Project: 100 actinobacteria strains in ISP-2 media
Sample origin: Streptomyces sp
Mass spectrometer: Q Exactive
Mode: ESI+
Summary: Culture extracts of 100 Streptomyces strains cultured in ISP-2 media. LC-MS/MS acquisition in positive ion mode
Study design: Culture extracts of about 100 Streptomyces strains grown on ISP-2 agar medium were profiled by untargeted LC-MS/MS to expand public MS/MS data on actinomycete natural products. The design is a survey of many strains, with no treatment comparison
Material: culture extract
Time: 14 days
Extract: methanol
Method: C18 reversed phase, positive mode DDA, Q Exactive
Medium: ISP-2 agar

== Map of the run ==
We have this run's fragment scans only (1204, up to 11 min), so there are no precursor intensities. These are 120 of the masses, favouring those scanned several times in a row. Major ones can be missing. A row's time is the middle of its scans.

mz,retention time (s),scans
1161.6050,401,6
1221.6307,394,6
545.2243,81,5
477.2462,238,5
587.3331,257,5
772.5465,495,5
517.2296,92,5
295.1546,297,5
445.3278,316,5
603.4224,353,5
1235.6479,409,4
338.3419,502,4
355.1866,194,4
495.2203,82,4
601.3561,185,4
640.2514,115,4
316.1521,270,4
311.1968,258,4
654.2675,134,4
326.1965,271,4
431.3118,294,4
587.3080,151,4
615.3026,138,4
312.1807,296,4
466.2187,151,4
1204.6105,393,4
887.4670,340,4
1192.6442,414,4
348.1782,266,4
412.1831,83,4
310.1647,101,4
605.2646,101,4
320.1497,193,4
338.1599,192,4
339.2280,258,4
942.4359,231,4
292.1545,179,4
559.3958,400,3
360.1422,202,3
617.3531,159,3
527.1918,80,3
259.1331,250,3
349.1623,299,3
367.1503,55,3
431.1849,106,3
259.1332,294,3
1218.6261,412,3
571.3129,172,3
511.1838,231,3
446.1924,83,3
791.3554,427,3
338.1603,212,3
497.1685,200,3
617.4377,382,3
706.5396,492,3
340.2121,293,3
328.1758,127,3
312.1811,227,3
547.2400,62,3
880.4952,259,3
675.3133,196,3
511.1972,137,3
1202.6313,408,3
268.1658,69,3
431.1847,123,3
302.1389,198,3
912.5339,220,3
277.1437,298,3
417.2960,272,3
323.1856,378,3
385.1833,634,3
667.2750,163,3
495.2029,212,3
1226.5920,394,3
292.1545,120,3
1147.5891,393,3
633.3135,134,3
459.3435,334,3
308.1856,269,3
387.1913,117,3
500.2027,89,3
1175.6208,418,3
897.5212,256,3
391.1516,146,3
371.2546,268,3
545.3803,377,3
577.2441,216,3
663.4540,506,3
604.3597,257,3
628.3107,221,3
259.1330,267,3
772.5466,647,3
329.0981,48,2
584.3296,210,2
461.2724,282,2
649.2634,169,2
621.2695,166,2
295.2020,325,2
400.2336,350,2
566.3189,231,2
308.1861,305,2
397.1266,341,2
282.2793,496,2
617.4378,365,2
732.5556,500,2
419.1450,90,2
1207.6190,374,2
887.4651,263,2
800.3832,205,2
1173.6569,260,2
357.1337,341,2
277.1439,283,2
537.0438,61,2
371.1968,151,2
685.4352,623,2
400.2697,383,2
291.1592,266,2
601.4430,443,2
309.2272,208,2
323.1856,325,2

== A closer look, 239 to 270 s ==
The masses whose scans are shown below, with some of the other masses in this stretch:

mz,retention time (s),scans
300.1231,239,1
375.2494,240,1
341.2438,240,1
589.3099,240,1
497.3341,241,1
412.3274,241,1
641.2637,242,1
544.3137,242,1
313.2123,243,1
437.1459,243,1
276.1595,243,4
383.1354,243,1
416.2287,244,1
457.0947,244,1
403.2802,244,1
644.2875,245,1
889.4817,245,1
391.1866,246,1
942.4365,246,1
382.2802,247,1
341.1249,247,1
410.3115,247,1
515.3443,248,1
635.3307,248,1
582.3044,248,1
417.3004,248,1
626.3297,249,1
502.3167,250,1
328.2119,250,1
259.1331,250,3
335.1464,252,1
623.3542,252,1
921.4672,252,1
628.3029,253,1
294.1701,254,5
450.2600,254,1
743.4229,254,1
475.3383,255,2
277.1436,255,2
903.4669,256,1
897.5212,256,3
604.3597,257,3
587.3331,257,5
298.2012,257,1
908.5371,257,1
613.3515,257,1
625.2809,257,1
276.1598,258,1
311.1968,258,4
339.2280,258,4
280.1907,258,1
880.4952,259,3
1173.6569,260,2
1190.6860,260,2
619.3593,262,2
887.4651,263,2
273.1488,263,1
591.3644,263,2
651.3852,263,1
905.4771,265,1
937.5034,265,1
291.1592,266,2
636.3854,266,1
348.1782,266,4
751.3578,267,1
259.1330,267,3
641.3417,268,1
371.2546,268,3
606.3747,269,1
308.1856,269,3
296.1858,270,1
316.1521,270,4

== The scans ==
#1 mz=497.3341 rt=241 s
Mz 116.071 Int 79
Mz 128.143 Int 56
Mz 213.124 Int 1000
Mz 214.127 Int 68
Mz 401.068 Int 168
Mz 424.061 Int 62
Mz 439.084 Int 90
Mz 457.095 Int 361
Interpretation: Fragments with one fitting formula: 128.143 C8H18N+, 116.071 C5H10NO2+. No formula scored well. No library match.

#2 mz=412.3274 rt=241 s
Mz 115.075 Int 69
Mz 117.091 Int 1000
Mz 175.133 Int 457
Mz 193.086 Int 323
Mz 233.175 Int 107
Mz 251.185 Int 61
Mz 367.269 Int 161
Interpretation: Ion formula probably C20H46NO7+.
Assigned peaks: 115.075 = C6H11O2+ | 117.091 = C6H13O2+ | 175.133 = C9H19O3+ | 251.185 = C12H27O5+ loss of C8H19NO2 | 367.269 = C18H39O7+ loss of C2H7N
Possible structures for C20H42O7 [M+NH4]+ (probability): CCOCC(C)OCC(C)OCC(C)OCC(C)OCC(C)OCC(C)O (0.32) | CCOC(C)COC(C)COC(C)COC(C)COC(C)COC(C)CO (0.15) | other (0.53)

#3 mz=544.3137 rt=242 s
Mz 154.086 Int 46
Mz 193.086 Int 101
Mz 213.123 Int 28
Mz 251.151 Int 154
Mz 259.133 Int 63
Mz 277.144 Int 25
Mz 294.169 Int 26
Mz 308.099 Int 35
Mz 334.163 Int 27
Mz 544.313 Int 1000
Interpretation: Fragments with one fitting formula: 154.086 C8H12NO2+. No formula scored well. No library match.

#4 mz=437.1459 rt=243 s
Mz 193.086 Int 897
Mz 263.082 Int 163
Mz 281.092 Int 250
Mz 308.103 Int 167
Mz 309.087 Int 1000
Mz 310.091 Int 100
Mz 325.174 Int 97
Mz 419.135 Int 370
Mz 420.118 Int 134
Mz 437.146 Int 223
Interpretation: Ion C22H21N4O6+, likely [M+H]+ of C22H20N4O6; structure open.
Assigned peaks: 193.086 = C11H13O3+ | 263.082 = C16H11N2O2+ loss of C6H10N2O4 | 281.092 = C16H13N2O3+ loss of C6H8N2O3 | 308.103 = C17H14N3O3+ loss of C5H7NO3 | 309.087 = C17H13N2O4+ loss of C5H8N2O2 | 419.135 = C22H19N4O5+ loss of H2O | 420.118 = C22H18N3O6+ loss of NH3 | 437.146 = C22H21N4O6+ (precursor)
Possible structures for C22H20N4O6 [M+H]+ (probability): NC(=O)CCC(NC(=O)c1cc2c([nH]c3ccccc32)c(-c2ccc(CO)o2)n1)C(=O)O (in silico) (0.24) | other (0.76)

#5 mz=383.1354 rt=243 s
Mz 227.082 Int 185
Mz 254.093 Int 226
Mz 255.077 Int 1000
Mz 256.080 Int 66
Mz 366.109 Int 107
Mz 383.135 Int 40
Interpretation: Ion C19H19N4O5+, likely [M+H]+ of C19H18N4O5; structure open.
Assigned peaks: 227.082 = C13H11N2O2+ loss of C6H8N2O3 | 254.093 = C14H12N3O2+ loss of C5H7NO3 | 255.077 = C14H11N2O3+ loss of C5H8N2O2 | 366.109 = C19H16N3O5+ loss of NH3 | 383.135 = C19H19N4O5+ (precursor)
Possible structures for C19H18N4O5 [M+H]+ (probability): CC(=O)c1nc(C(=O)NC(CCC(N)=O)C(=O)O)cc2c1[nH]c1ccccc12 (in silico) (0.17) | other (0.83)

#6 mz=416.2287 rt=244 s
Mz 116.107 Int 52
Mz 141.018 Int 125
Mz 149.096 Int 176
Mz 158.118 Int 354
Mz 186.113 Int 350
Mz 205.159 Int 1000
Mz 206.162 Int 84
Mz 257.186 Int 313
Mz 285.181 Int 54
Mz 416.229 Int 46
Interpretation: The ion is C20H34NO8+.
Assigned peaks: 141.018 = C6H5O4+ | 149.096 = C10H13O+ | 158.118 = C8H16NO2+ | 186.113 = C9H16NO3+ | 205.159 = C14H21O+ | 416.229 = C20H34NO8+ (precursor)

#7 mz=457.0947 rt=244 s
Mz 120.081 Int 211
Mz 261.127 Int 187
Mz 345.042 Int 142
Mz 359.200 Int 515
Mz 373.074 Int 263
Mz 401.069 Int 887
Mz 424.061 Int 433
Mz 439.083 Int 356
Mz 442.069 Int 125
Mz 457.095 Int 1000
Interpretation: Ion formula probably C26H18ClN2O4+.
Assigned peaks: 120.081 = C8H10N+ | 345.042 = C20H10ClN2O2+ loss of C6H8O2 | 373.074 = C22H14ClN2O2+ loss of C4H4O2 | 401.069 = C23H14ClN2O3+ loss of C3H4O | 424.061 = C25H13ClN2O3+• | 439.083 = C26H16ClN2O3+ loss of H2O | 457.095 = C26H18ClN2O4+ (precursor)

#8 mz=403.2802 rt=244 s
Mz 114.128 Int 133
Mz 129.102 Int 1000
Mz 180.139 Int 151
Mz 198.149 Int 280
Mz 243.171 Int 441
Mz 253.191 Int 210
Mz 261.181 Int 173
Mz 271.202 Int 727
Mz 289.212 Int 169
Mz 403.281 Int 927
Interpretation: Ion C20H39N2O6+, likely [M+H]+ of C20H38N2O6; structure open.
Assigned peaks: 114.128 = C7H16N+ | 129.102 = C6H13N2O+ | 180.139 = C11H18NO+ | 198.149 = C11H20NO2+ | 243.171 = C12H23N2O3+ loss of C8H16O3 | 253.191 = C14H25N2O2+ loss of C6H14O4 | 261.181 = C12H25N2O4+ loss of C8H14O2 | 271.202 = C14H27N2O3+ loss of C6H12O3 | 289.212 = C14H29N2O4+ loss of C6H10O2 | 403.281 = C20H39N2O6+ (precursor)
Possible structures for C20H38N2O6 [M+H]+ (probability): CC(C)C(CNC(=O)OC(C)(C)C)N(C(=O)OC(C)(C)C)C(=O)OC(C)(C)C (0.07) | CC(C)(C)OC(=O)NCCCCC(NC(=O)OC(C)(C)C)C(=O)OC(C)(C)C (0.06) | CNCCCC(C(=O)OC(C)(C)C)N(C(=O)OC(C)(C)C)C(=O)OC(C)(C)C (0.04) | other (0.83)

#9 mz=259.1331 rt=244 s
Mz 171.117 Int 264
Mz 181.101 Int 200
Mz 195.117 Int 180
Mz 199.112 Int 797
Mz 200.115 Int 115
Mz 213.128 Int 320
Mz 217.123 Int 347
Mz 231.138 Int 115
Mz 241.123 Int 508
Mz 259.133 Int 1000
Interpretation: The ion is C16H19O3+.
Assigned peaks: 171.117 = C13H15+ loss of C3H4O3 | 181.101 = C14H13+ loss of C2H6O3 | 195.117 = C15H15+ loss of CH2O2 + H2O | 199.112 = C14H15O+ loss of C2H4O2 | 213.128 = C15H17O+ loss of CH2O2 | 217.123 = C14H17O2+ loss of C2H2O | 231.138 = C15H19O2+ loss of CO | 241.123 = C16H17O2+ loss of H2O | 259.133 = C16H19O3+ (precursor)

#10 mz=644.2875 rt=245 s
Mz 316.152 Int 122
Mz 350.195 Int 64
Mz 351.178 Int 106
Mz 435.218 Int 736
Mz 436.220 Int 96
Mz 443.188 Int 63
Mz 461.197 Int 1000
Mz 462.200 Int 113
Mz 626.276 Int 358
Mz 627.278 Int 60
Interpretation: Mass differences fit H2O to 626.276. No formula scored well. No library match.

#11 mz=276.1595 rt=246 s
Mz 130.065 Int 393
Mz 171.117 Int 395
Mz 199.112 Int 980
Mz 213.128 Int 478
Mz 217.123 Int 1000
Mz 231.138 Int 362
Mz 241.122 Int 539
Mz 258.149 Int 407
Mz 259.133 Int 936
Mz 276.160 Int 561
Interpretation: The ion is C16H22NO3+.
Assigned peaks: 130.065 = C9H8N+ loss of C7H14O3 | 171.117 = C13H15+ loss of C3H7NO3 | 199.112 = C14H15O+ loss of C2H7NO2 | 213.128 = C15H17O+ loss of CH5NO2 | 217.123 = C14H17O2+ loss of C2H5NO | 231.138 = C15H19O2+ loss of CH3NO | 241.122 = C16H17O2+ loss of H2O + NH3 | 258.149 = C16H20NO2+ loss of H2O | 259.133 = C16H19O3+ loss of NH3 | 276.160 = C16H22NO3+ (precursor)

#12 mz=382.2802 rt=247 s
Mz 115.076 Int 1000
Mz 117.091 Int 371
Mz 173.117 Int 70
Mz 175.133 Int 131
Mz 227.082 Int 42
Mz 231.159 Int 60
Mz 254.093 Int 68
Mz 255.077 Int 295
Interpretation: Ion C18H40NO7+, likely [M+NH4]+ of C18H36O7; structure open.
Assigned peaks: 115.076 = C6H11O2+ | 117.091 = C6H13O2+ | 173.117 = C9H17O3+ | 175.133 = C9H19O3+
Possible structures for C18H36O7 [M+NH4]+ (probability): CC(O)COC(C)COC(C)COC(C)COC(C)COCC1CO1 (in silico) (0.07) | CC(O)COC(C)COCC(C)OCC(C)OCC1COC(C)(C)O1 (0.04) | CC(=O)COCC(C)OCC(C)OCC(C)OCC(C)OCC(C)O (in silico) (0.03) | other (0.86)

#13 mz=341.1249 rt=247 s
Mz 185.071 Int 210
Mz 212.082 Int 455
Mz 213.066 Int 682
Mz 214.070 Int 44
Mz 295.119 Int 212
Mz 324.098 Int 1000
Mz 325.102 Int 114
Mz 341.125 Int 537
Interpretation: Ion C17H17N4O4+, likely [M+H]+ of C17H16N4O4; structure open.
Assigned peaks: 185.071 = C11H9N2O+ loss of C6H8N2O3 | 212.082 = C12H10N3O+ loss of C5H7NO3 | 213.066 = C12H9N2O2+ loss of C5H8N2O2 | 295.119 = C16H15N4O2+ loss of CH2O2 | 324.098 = C17H14N3O4+ loss of NH3 | 341.125 = C17H17N4O4+ (precursor)
Possible structures for C17H16N4O4 [M+H]+ (probability): NC(=O)CCC(NC(=O)c1cc2c(cn1)[nH]c1ccccc12)C(=O)O (0.11) | NC(=O)CCC(NC(=O)c1nccc2c1[nH]c1ccccc12)C(=O)O (in silico) (0.09) | other (0.80)

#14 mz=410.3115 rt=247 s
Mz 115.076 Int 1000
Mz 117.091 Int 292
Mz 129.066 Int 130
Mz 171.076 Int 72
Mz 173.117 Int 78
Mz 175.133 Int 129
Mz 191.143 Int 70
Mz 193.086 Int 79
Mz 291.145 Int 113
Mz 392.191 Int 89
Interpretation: Fragments with one fitting formula: 171.076 C7H11N2O3+, 129.066 C5H9N2O2+, 117.091 C6H13O2+, 115.076 C6H11O2+. Tentative formulas, best first: C20H44NO7+ 0.22. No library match.

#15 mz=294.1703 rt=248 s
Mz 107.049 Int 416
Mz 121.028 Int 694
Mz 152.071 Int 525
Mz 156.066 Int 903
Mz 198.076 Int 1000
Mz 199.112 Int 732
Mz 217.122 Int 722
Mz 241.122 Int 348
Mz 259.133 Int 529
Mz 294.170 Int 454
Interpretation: The ion is C16H24NO4+.
Assigned peaks: 107.049 = C7H7O+ loss of C9H17NO3 | 121.028 = C7H5O2+ loss of C9H19NO2 | 152.071 = C8H10NO2+ loss of C8H14O2 | 156.066 = C7H10NO3+ loss of C9H14O | 198.076 = C9H12NO4+ loss of C7H12 | 199.112 = C14H15O+ | 217.122 = C14H17O2+ loss of C2H7NO2 | 241.122 = C16H17O2+ loss of 2 H2O + NH3 | 259.133 = C16H19O3+ loss of H2O + NH3 | 294.170 = C16H24NO4+ (precursor)

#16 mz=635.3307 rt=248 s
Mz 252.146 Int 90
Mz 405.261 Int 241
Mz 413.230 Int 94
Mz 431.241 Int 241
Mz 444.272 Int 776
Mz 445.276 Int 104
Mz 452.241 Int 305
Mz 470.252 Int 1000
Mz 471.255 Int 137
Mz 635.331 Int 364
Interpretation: Tentative formulas, best first: C36H47N2O8+ 0.10. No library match.

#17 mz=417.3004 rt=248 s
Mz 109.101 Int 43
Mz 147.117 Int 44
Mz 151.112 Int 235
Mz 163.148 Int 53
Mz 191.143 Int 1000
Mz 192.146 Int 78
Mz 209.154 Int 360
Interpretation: Tentative formulas, best first: C26H41O4+ 0.82. If C26H41O4+: assigned ions: 209.154 C13H21O2+, 191.143 C13H19O+, 163.148 C12H19+, 151.112 C10H15O+, 147.117 C11H15+, 109.101 C8H13+. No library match.

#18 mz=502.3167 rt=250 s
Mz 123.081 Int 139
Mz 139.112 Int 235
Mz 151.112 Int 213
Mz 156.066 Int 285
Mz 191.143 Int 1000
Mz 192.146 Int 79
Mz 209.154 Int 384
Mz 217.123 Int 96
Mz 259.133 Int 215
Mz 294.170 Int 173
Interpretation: Ion formula probably C29H44NO6+.
Assigned peaks: 123.081 = C8H11O+ | 139.112 = C9H15O+ | 151.112 = C10H15O+ | 156.066 = C7H10NO3+ | 191.143 = C13H19O+ | 209.154 = C13H21O2+ | 217.123 = C14H17O2+ | 259.133 = C16H19O3+ | 294.170 = C16H24NO4+

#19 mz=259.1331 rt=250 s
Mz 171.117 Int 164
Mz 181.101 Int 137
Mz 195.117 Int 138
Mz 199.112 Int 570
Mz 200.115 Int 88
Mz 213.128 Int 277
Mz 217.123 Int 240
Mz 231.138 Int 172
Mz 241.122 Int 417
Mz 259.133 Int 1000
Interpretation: The ion is C16H19O3+.
Assigned peaks: 171.117 = C13H15+ loss of C3H4O3 | 181.101 = C14H13+ loss of C2H6O3 | 195.117 = C15H15+ loss of CH2O2 + H2O | 199.112 = C14H15O+ loss of C2H4O2 | 213.128 = C15H17O+ loss of CH2O2 | 217.123 = C14H17O2+ loss of C2H2O | 231.138 = C15H19O2+ loss of CO | 241.122 = C16H17O2+ loss of H2O | 259.133 = C16H19O3+ (precursor)

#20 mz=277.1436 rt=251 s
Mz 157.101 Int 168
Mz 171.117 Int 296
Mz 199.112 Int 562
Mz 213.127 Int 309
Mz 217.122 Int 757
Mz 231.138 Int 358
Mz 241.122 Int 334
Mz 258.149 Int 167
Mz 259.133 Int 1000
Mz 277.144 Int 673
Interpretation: The ion is C16H21O4+.
Assigned peaks: 157.101 = C12H13+ loss of C4H8O4 | 171.117 = C13H15+ loss of C3H6O4 | 199.112 = C14H15O+ loss of C2H6O3 | 213.127 = C15H17O+ loss of CH2O2 + H2O | 217.122 = C14H17O2+ loss of C2H4O2 | 231.138 = C15H19O2+ loss of CH2O2 | 241.122 = C16H17O2+ loss of 2 H2O | 259.133 = C16H19O3+ loss of H2O | 277.144 = C16H21O4+ (precursor)

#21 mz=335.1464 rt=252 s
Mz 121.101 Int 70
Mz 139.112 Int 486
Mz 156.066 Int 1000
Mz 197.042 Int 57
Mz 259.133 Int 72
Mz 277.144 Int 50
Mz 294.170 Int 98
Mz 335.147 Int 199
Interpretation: Ion formula probably C16H24NaO6+. This ion alone may not settle the call. Much of the strong signal is not assigned to this ion.

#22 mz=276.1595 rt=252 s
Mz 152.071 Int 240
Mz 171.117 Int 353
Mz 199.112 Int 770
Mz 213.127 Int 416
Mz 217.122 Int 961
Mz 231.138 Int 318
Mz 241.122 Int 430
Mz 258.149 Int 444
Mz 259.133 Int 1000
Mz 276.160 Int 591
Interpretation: The ion is C16H22NO3+.
Assigned peaks: 152.071 = C8H10NO2+ loss of C8H12O | 171.117 = C13H15+ loss of C3H7NO3 | 199.112 = C14H15O+ loss of C2H7NO2 | 213.127 = C15H17O+ loss of CH5NO2 | 217.122 = C14H17O2+ loss of C2H5NO | 231.138 = C15H19O2+ loss of CH3NO | 241.122 = C16H17O2+ loss of H2O + NH3 | 258.149 = C16H20NO2+ loss of H2O | 259.133 = C16H19O3+ loss of NH3 | 276.160 = C16H22NO3+ (precursor)

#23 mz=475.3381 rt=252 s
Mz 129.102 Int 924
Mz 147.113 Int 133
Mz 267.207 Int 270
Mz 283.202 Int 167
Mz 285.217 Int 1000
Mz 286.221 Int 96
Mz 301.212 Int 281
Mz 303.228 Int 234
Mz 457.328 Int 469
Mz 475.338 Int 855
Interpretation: Ion formula probably C24H47N2O7+.
Assigned peaks: 129.102 = C6H13N2O+ | 147.113 = C6H15N2O2+ | 267.207 = C15H27N2O2+ | 283.202 = C15H27N2O3+ loss of C9H20O4 | 285.217 = C15H29N2O3+ loss of C9H18O4 | 301.212 = C15H29N2O4+ loss of C9H18O3 | 303.228 = C15H31N2O4+ loss of C9H16O3 | 457.328 = C24H45N2O6+ loss of H2O | 475.338 = C24H47N2O7+ (precursor)

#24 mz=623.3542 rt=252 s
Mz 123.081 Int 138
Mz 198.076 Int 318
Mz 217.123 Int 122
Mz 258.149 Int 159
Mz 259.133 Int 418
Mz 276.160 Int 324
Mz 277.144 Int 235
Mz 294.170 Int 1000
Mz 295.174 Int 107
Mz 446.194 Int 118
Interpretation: Ion formula probably C32H51N2O10+.
Assigned peaks: 123.081 = C8H11O+ | 198.076 = C9H12NO4+ | 217.123 = C14H17O2+ | 258.149 = C16H20NO2+ | 259.133 = C16H19O3+ | 276.160 = C16H22NO3+ | 277.144 = C16H21O4+ | 294.170 = C16H24NO4+ | 446.194 = C24H30O8+•

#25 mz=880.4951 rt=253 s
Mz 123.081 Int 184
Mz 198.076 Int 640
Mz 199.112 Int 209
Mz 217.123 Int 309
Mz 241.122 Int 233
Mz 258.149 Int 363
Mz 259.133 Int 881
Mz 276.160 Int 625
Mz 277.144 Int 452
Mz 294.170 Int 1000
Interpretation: No formula scored well. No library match.

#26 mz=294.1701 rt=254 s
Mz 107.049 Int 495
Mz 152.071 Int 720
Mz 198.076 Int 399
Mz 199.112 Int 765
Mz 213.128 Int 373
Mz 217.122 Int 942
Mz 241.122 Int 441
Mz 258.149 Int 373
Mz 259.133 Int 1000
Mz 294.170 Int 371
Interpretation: The ion is C16H24NO4+.
Assigned peaks: 107.049 = C7H7O+ loss of C9H17NO3 | 152.071 = C8H10NO2+ loss of C8H14O2 | 198.076 = C9H12NO4+ loss of C7H12 | 199.112 = C14H15O+ | 213.128 = C15H17O+ | 217.122 = C14H17O2+ loss of C2H7NO2 | 241.122 = C16H17O2+ loss of 2 H2O + NH3 | 258.149 = C16H20NO2+ loss of 2 H2O | 259.133 = C16H19O3+ loss of H2O + NH3 | 294.170 = C16H24NO4+ (precursor)

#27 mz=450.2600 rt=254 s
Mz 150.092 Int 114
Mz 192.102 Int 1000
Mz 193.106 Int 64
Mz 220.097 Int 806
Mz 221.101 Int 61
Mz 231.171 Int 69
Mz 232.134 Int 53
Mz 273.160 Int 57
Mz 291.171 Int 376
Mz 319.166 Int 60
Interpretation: Ion C23H36N3O6+, likely [M+H]+ of C23H35N3O6; structure open.
Assigned peaks: 150.092 = C9H12NO+ | 192.102 = C11H14NO2+ | 220.097 = C12H14NO3+ | 231.171 = C11H23N2O3+ | 232.134 = C14H18NO2+ | 273.160 = C16H21N2O2+ loss of C7H15NO4 | 291.171 = C16H23N2O3+ loss of C7H13NO3 | 319.166 = C17H23N2O4+ loss of C6H13NO2

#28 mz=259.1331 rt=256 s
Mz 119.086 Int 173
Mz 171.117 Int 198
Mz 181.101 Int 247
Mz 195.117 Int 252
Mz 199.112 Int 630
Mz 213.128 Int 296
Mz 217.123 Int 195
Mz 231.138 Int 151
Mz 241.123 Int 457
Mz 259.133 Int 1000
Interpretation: The ion is C16H19O3+.
Assigned peaks: 119.086 = C9H11+ loss of C7H8O3 | 171.117 = C13H15+ loss of C3H4O3 | 181.101 = C14H13+ loss of C2H6O3 | 195.117 = C15H15+ loss of CH2O2 + H2O | 199.112 = C14H15O+ loss of C2H4O2 | 213.128 = C15H17O+ loss of CH2O2 | 217.123 = C14H17O2+ loss of C2H2O | 231.138 = C15H19O2+ loss of CO | 241.123 = C16H17O2+ loss of H2O | 259.133 = C16H19O3+ (precursor)

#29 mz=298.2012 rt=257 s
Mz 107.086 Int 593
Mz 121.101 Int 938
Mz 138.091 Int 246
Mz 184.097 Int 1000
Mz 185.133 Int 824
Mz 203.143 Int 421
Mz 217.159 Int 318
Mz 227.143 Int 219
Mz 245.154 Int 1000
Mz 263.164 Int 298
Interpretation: The ion is C16H28NO4+.
Assigned peaks: 107.086 = C8H11+ loss of C8H17NO4 | 121.101 = C9H13+ loss of C7H15NO4 | 138.091 = C8H12NO+ loss of C8H16O3 | 184.097 = C9H14NO3+ loss of C7H14O | 185.133 = C14H17+ | 203.143 = C14H19O+ | 217.159 = C15H21O+ | 227.143 = C16H19O+ | 245.154 = C16H21O2+ loss of 2 H2O + NH3 | 263.164 = C16H23O3+ loss of H2O + NH3

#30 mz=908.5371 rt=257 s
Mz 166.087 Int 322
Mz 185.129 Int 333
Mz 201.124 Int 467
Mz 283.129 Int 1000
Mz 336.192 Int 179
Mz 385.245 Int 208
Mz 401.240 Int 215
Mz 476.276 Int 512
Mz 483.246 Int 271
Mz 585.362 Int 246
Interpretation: No formula scored well. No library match.

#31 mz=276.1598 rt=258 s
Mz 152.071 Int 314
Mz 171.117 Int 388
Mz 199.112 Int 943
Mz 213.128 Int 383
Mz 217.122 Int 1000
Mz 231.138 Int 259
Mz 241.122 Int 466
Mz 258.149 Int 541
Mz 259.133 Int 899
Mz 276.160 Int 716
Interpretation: The ion is C16H22NO3+.
Assigned peaks: 152.071 = C8H10NO2+ loss of C8H12O | 171.117 = C13H15+ loss of C3H7NO3 | 199.112 = C14H15O+ loss of C2H7NO2 | 213.128 = C15H17O+ loss of CH5NO2 | 217.122 = C14H17O2+ loss of C2H5NO | 231.138 = C15H19O2+ loss of CH3NO | 241.122 = C16H17O2+ loss of H2O + NH3 | 258.149 = C16H20NO2+ loss of H2O | 259.133 = C16H19O3+ loss of NH3 | 276.160 = C16H22NO3+ (precursor)

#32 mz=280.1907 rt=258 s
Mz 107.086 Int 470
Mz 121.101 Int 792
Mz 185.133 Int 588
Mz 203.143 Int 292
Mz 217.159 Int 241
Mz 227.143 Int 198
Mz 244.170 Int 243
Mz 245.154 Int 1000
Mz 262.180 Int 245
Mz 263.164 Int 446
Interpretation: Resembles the [M+H]+ spectrum of Cycloheximide (CC1CC(C)C(=O)C(C(O)CC2CC(=O)N=C(O)C2)C1, m/z 282.1700); the precursor differs by +CH2 -O. So [M+H]+ of C16H25NO3. Treat the relationship as a lead only.
Assigned peaks: 107.086 = C8H11+ loss of C8H15NO3 | 121.101 = C9H13+ loss of C7H13NO3 | 185.133 = C14H17+ | 203.143 = C14H19O+ loss of C2H7NO2 | 217.159 = C15H21O+ loss of CH5NO2 | 227.143 = C16H19O+ loss of 2 H2O + NH3 | 244.170 = C16H22NO+ loss of 2 H2O | 245.154 = C16H21O2+ loss of H2O + NH3 | 262.180 = C16H24NO2+ loss of H2O | 263.164 = C16H23O3+ loss of NH3

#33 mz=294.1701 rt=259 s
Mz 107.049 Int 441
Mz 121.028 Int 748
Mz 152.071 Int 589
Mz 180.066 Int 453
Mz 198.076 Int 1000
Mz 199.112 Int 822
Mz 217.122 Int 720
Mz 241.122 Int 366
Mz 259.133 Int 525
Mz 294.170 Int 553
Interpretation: The ion is C16H24NO4+.
Assigned peaks: 107.049 = C7H7O+ loss of C9H17NO3 | 121.028 = C7H5O2+ loss of C9H19NO2 | 152.071 = C8H10NO2+ loss of C8H14O2 | 180.066 = C9H10NO3+ loss of C7H14O | 198.076 = C9H12NO4+ loss of C7H12 | 199.112 = C14H15O+ | 217.122 = C14H17O2+ loss of C2H7NO2 | 241.122 = C16H17O2+ loss of 2 H2O + NH3 | 259.133 = C16H19O3+ loss of H2O + NH3 | 294.170 = C16H24NO4+ (precursor)

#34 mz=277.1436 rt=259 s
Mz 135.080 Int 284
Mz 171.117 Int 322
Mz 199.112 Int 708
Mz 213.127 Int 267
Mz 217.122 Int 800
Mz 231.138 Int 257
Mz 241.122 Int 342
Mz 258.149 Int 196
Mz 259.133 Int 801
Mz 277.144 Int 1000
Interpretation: The ion is C16H21O4+.
Assigned peaks: 135.080 = C9H11O+ loss of C7H10O3 | 171.117 = C13H15+ loss of C3H6O4 | 199.112 = C14H15O+ loss of C2H6O3 | 213.127 = C15H17O+ loss of CH2O2 + H2O | 217.122 = C14H17O2+ loss of C2H4O2 | 231.138 = C15H19O2+ loss of CH2O2 | 241.122 = C16H17O2+ loss of 2 H2O | 259.133 = C16H19O3+ loss of H2O | 277.144 = C16H21O4+ (precursor)

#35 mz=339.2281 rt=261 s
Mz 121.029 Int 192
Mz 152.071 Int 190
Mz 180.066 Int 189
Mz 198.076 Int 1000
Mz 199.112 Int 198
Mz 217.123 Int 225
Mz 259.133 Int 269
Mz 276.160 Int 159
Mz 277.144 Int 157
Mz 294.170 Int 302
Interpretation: The ion is C18H31N2O4+. This ion alone may not settle the call.
Assigned peaks: 121.029 = C7H5O2+ | 152.071 = C8H10NO2+ loss of C10H21NO2 | 180.066 = C9H10NO3+ loss of C9H21NO | 198.076 = C9H12NO4+ loss of C9H19N | 276.160 = C16H22NO3+ | 294.170 = C16H24NO4+ loss of C2H7N

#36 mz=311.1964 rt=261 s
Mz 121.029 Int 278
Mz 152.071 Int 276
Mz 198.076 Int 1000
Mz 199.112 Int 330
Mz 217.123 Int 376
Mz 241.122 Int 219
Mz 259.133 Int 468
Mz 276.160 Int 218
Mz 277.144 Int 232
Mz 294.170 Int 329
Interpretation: Ion C16H27N2O4+, likely [M+NH4]+ of C16H23NO4; structure open.
Assigned peaks: 121.029 = C7H5O2+ loss of C9H22N2O2 | 152.071 = C8H10NO2+ loss of C8H17NO2 | 198.076 = C9H12NO4+ loss of C7H15N | 199.112 = C14H15O+ | 217.123 = C14H17O2+ | 276.160 = C16H22NO3+ loss of H2O + NH3 | 294.170 = C16H24NO4+ loss of NH3
Possible structures for C16H23NO4 [M+NH4]+ (probability): Streptimidone, C=CC(C)=CC(C)C(=O)CC(O)CC1CC(=O)NC(=O)C1 (0.10) | C=CC(C)=CC(C)C(=O)C=CCC(CC(N)=O)CC(=O)O (0.04) | other (0.86)

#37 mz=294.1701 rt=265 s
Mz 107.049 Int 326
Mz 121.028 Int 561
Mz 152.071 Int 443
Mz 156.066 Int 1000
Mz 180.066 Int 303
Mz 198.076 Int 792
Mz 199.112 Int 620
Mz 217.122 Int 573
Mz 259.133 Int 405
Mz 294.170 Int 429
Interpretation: The ion is C16H24NO4+.
Assigned peaks: 107.049 = C7H7O+ loss of C9H17NO3 | 121.028 = C7H5O2+ loss of C9H19NO2 | 152.071 = C8H10NO2+ loss of C8H14O2 | 156.066 = C7H10NO3+ loss of C9H14O | 180.066 = C9H10NO3+ loss of C7H14O | 198.076 = C9H12NO4+ loss of C7H12 | 199.112 = C14H15O+ | 217.122 = C14H17O2+ loss of C2H7NO2 | 259.133 = C16H19O3+ loss of H2O + NH3 | 294.170 = C16H24NO4+ (precursor)

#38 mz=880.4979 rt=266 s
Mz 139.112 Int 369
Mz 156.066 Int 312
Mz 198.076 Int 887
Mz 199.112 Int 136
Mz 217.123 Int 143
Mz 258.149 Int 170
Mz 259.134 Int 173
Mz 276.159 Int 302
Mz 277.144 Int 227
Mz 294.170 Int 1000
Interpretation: Fragments with one fitting formula: 156.066 C7H10NO3+, 139.112 C9H15O+. No formula scored well. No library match.

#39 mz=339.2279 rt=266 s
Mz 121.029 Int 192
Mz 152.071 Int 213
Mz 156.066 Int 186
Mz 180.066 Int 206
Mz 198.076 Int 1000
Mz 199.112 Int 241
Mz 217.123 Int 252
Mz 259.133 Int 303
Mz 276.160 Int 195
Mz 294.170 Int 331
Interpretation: Mass differences fit C2H7N to 294.170. Fragments with one fitting formula: 156.066 C7H10NO3+, 152.071 C8H10NO2+. No formula scored well. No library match.

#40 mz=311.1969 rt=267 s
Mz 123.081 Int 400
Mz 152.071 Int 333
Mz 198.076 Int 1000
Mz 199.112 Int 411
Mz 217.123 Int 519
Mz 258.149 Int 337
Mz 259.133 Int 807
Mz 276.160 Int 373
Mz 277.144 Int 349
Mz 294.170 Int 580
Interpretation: Ion C16H27N2O4+, likely [M+NH4]+ of C16H23NO4; structure open.
Assigned peaks: 123.081 = C8H11O+ loss of C8H16N2O3 | 152.071 = C8H10NO2+ loss of C8H17NO2 | 198.076 = C9H12NO4+ loss of C7H15N | 199.112 = C14H15O+ | 217.123 = C14H17O2+ | 258.149 = C16H20NO2+ loss of 2 H2O + NH3 | 276.160 = C16H22NO3+ loss of H2O + NH3 | 294.170 = C16H24NO4+ loss of NH3
Possible structures for C16H23NO4 [M+NH4]+ (probability): Streptimidone, C=CC(C)=CC(C)C(=O)CC(O)CC1CC(=O)NC(=O)C1 (0.10) | C=CC(C)=CC(C)C(=O)C=CCC(CC(N)=O)CC(=O)O (0.04) | other (0.86)

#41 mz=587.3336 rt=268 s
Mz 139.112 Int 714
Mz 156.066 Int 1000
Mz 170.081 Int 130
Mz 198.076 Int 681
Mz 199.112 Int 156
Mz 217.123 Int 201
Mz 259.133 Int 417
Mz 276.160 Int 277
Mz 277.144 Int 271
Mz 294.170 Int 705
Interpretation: Comes out with scan 36, and the two masses fit one molecule, C16H23NO4, as [M+NH4]+ there and [2M+H]+ here. That would make the ion C32H47N2O8+.
Assigned peaks: 139.112 = C9H15O+ | 156.066 = C7H10NO3+ | 170.081 = C8H12NO3+ | 198.076 = C9H12NO4+ | 199.112 = C14H15O+ | 217.123 = C14H17O2+ | 259.133 = C16H19O3+ | 276.160 = C16H22NO3+ | 277.144 = C16H21O4+ | 294.170 = C16H24NO4+

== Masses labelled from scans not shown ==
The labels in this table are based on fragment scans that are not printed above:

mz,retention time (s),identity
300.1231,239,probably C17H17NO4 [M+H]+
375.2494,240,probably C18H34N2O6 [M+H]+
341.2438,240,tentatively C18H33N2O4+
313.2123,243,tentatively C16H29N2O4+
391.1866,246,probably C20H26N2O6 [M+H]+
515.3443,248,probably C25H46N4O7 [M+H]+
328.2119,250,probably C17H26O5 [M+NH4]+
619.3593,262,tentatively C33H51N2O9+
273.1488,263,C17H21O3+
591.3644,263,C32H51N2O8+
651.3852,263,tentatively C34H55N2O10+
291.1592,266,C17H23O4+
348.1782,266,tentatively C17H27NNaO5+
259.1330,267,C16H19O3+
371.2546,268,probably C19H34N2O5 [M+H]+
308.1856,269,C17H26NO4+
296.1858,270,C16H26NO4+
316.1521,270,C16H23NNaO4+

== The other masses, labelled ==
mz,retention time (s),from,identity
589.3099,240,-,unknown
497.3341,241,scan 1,unknown
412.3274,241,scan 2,tentatively C20H46NO7+
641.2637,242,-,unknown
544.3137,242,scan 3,unknown
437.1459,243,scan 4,probably C22H20N4O6 [M+H]+
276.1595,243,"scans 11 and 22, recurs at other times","C16H22NO3+ (perhaps background, or a peak's tail)"
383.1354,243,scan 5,probably C19H18N4O5 [M+H]+
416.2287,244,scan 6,C20H34NO8+
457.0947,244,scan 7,tentatively C26H18ClN2O4+
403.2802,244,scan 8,probably C20H38N2O6 [M+H]+
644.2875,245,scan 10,unknown
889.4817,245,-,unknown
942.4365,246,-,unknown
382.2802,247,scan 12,probably C18H36O7 [M+NH4]+
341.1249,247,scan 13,probably C17H16N4O4 [M+H]+
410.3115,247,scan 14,unknown
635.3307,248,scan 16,unknown
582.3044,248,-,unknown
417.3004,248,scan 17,unknown
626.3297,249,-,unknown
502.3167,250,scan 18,tentatively C29H44NO6+
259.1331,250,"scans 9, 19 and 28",C16H19O3+
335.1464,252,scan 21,tentatively C16H24NaO6+ (the spectrum may be mixed)
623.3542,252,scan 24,tentatively C32H51N2O10+
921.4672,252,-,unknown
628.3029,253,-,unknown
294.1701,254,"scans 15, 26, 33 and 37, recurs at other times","C16H24NO4+ (perhaps background, or a peak's tail)"
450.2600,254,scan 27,probably C23H35N3O6 [M+H]+
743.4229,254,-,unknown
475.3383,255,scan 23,tentatively C24H47N2O7+
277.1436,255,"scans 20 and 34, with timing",probably [M+H-NH3]+ of the molecule that gives 311.1968 (C16H23NO4)
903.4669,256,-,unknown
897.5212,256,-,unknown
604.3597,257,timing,probably [2M+NH4]+ of the molecule that gives 311.1968 (C16H23NO4)
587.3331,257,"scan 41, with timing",probably [2M+H]+ of the molecule that gives 311.1968 (C16H23NO4)
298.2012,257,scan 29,C16H28NO4+
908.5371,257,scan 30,unknown
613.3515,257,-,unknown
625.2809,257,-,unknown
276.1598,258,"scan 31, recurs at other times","C16H22NO3+ (perhaps background, or a peak's tail)"
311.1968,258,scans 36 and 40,probably C16H23NO4 [M+NH4]+
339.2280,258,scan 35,probably C18H31N2O4+
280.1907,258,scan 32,probably C16H25NO3 [M+H]+
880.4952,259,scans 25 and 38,unknown
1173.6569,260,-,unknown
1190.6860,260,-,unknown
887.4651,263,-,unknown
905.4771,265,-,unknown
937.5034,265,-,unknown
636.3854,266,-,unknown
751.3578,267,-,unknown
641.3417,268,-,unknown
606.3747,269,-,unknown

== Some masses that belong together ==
- At 258 s, 4 masses probably come from one molecule, C16H23NO4: 311.1968 [M+NH4]+, 587.3331 [2M+H]+, 604.3597 [2M+NH4]+ and 277.1436 [M+H-NH3]+.